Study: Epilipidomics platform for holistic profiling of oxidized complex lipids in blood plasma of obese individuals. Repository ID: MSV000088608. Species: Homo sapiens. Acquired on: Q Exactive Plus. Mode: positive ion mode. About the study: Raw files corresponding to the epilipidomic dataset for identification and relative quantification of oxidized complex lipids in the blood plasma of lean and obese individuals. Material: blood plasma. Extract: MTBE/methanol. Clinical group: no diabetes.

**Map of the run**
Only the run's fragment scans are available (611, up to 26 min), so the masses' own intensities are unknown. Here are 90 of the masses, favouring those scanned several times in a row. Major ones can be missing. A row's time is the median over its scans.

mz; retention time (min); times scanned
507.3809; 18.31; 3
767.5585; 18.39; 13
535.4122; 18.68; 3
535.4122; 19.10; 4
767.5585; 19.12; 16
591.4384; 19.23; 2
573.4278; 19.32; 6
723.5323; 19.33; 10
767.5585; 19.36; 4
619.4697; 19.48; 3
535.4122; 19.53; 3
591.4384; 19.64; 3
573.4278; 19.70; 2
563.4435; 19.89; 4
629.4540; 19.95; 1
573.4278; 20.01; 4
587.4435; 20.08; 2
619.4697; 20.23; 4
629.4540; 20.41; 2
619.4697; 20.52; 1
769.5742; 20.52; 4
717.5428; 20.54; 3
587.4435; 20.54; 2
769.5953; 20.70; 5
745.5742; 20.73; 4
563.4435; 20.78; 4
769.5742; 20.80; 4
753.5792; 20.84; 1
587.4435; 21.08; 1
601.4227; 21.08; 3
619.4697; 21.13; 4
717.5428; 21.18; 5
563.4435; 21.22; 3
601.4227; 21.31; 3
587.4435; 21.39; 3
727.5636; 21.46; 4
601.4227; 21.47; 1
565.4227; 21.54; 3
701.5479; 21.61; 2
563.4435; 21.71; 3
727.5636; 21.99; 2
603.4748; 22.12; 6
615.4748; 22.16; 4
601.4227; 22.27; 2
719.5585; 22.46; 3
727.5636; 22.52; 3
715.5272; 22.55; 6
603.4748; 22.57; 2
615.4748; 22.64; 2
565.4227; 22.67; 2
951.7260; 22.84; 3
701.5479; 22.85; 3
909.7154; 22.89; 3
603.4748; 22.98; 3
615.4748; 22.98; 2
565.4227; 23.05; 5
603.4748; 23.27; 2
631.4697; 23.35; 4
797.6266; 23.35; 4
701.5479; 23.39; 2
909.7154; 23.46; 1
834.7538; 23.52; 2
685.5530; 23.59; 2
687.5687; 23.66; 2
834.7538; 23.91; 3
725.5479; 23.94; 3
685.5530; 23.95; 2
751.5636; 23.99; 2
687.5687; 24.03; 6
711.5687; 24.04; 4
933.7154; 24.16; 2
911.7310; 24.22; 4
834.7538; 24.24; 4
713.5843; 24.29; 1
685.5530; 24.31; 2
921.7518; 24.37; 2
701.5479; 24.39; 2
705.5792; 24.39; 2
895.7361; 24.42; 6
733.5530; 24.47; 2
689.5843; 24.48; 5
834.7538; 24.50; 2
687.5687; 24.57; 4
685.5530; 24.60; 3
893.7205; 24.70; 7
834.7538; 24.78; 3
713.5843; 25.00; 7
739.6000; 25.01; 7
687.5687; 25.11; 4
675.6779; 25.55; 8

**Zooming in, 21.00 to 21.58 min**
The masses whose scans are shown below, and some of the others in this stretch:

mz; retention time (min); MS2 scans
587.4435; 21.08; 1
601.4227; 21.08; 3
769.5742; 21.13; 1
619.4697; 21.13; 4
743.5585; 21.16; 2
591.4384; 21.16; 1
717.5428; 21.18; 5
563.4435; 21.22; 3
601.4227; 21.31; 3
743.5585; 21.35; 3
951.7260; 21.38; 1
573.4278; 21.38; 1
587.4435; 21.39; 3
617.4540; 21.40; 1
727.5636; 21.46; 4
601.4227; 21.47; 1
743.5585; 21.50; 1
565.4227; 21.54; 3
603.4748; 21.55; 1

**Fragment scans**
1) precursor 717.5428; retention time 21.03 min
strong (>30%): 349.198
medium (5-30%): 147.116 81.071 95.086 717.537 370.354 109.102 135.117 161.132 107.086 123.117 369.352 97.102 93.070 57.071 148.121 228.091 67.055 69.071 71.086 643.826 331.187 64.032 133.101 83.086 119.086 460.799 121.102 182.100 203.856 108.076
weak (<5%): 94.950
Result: By mass alone: 123.117 C9H15+, 109.102 C8H13+, 107.086 C8H11+, 95.086 C7H11+, 81.071 C6H9+.

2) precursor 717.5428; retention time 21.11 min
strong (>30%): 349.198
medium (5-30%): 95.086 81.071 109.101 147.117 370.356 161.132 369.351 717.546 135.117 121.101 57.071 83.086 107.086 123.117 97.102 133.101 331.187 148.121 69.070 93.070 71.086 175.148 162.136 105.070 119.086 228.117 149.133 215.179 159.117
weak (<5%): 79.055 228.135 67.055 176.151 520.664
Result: By mass alone: 135.117 C10H15+, 121.101 C9H13+, 109.101 C8H13+, 95.086 C7H11+, 81.071 C6H9+. Ranked ion formulas (unconfirmed): C39H77N2O7S+, score 0.11.

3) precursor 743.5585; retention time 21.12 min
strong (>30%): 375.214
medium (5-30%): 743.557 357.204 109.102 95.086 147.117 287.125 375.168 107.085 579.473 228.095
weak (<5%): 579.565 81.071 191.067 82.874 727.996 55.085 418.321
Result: By mass alone: 109.102 C8H13+, 95.086 C7H11+.

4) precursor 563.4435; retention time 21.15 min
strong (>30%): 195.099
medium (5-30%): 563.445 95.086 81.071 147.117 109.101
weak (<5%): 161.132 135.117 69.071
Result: Best ion formula, uncertain: C36H60NaO3+. Likely class: Steroids and steroid derivatives.
Possible structures for C36H60O3 [M+Na]+ (probability):
- CC(C)CCCC(C)C1CCC2C3CC=C4CC(OC(=O)CCCCCCCC=O)CCC4(C)C3CCC12C: 0.34
- CC(=O)CCCCCCC(=O)OC1CCC2(C)C(=CCC3C2CCC2(C)C(C(C)CCCC(C)C)CCC32)C1: 0.07
- not listed: 0.59

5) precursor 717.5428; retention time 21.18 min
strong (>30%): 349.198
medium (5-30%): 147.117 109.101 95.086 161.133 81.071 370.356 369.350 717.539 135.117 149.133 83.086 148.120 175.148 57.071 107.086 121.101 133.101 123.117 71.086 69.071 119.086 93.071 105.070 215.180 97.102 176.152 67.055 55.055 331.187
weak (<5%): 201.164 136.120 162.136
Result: By mass alone: 149.133 C11H17+, 147.117 C11H15+, 109.101 C8H13+, 95.086 C7H11+, 83.086 C6H11+.

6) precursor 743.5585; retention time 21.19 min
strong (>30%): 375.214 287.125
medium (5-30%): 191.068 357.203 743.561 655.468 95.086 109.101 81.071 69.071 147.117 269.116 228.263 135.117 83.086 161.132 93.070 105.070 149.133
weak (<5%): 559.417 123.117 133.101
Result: Best ion formula, uncertain: C47H76NaO5+.

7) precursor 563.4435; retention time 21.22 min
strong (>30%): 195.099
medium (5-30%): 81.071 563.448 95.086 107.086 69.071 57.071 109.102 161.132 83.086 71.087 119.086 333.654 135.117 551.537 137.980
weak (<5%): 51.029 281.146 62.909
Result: Best ion formula, uncertain: C36H60NaO3+.
Possible structures for C36H60O3 [M+Na]+ (probability):
- CC(C)CCCC(C)C1CCC2C3CC=C4CC(OC(=O)CCCCCCCC=O)CCC4(C)C3CCC12C: 0.34
- CC(=O)CCCCCCC(=O)OC1CCC2(C)C(=CCC3C2CCC2(C)C(C(C)CCCC(C)C)CCC32)C1: 0.07
- not listed: 0.59

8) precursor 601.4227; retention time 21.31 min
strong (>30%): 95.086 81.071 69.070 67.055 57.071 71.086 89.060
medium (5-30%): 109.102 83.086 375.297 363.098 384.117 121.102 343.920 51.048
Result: By mass alone: 95.086 C7H11+, 89.060 C4H9O2+, 81.071 C6H9+, 71.086 C5H11+, 69.070 C5H9+. Commonly read as 89.060 (polyethylene glycol unit), though other structures fit. Ranked ion formulas (unconfirmed): C33H62O7P+, score 0.49.

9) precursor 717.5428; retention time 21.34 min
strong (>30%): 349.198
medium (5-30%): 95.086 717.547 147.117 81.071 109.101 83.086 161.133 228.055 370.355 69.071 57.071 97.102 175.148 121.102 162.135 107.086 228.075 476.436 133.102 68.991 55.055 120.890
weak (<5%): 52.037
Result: By mass alone: 161.133 C12H17+, 109.101 C8H13+, 95.086 C7H11+, 83.086 C6H11+, 81.071 C6H9+.

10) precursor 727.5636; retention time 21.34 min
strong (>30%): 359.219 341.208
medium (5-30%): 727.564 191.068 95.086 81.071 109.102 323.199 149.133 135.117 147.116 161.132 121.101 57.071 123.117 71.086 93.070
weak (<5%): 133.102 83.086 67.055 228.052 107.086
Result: Best ion formula, uncertain: C47H76NaO4+.

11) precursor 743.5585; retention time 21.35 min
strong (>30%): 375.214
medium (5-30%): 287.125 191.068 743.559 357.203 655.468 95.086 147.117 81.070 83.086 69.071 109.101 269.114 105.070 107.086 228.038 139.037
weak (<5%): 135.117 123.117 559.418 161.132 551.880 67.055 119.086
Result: Best ion formula, uncertain: C47H76NaO5+.

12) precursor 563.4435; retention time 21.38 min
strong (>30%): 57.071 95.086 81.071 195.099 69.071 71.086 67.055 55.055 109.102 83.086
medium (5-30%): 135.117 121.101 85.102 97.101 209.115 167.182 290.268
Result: C36H60NaO3+; most likely C36H60O3 as [M+Na]+. No structure assigned. This scan alone may not settle the call.
Possible structures for C36H60O3 [M+Na]+ (probability):
- CC(=O)CCCCCCC(=O)OC1CCC2(C)C(=CCC3C2CCC2(C)C(C(C)CCCC(C)C)CCC32)C1: 0.12
- CC(C)CCCC(C)C1CCC2C3CC=C4CC(OC(=O)CCCCCCCC=O)CCC4(C)C3CCC12C: 0.11
- not listed: 0.77

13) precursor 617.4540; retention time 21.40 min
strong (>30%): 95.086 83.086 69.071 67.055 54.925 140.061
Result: Best ion formula, uncertain: C34H66O7P+.

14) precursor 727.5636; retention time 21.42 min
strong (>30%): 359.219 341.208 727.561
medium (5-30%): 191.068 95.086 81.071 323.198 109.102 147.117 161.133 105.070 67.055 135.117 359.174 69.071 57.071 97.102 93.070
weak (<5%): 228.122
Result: Best ion formula, uncertain: C47H76NaO4+.

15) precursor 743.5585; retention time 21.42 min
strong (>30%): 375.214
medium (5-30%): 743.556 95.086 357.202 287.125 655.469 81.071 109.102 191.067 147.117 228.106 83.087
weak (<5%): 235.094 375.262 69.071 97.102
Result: Best ion formula, uncertain: C47H76NaO5+.

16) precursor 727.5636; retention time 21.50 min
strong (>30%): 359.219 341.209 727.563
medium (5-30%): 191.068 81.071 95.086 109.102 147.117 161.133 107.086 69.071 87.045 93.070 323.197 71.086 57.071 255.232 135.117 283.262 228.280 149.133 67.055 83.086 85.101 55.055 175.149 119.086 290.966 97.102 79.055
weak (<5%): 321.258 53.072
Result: Best ion formula, uncertain: C47H76NaO4+.

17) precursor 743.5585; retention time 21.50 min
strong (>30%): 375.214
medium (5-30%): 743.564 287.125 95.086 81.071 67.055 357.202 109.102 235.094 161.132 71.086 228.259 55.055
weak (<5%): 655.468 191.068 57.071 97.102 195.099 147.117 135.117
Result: Best ion formula, uncertain: C47H76NaO5+.

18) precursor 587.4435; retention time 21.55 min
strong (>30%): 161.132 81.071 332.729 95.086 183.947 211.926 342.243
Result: Best ion formula, uncertain: C33H64O6P+. This scan alone may not settle the call.

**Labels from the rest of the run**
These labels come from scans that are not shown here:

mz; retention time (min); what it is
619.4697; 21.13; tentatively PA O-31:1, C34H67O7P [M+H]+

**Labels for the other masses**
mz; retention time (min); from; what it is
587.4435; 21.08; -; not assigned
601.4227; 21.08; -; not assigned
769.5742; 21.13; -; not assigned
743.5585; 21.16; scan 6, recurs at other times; tentatively C47H76NaO5+ (perhaps background, or a peak's tail)
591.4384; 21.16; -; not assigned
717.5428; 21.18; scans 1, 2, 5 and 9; not assigned
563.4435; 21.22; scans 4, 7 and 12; probably C36H60O3 [M+Na]+
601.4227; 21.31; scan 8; not assigned
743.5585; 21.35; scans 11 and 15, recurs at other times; tentatively C47H76NaO5+ (perhaps background, or a peak's tail)
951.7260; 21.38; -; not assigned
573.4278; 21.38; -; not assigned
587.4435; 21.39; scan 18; tentatively C33H64O6P+
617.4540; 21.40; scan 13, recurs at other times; tentatively C34H66O7P+ (perhaps background, or a peak's tail)
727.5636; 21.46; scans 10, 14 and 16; tentatively C47H76NaO4+
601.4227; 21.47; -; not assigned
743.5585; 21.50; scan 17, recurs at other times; tentatively C47H76NaO5+ (perhaps background, or a peak's tail)
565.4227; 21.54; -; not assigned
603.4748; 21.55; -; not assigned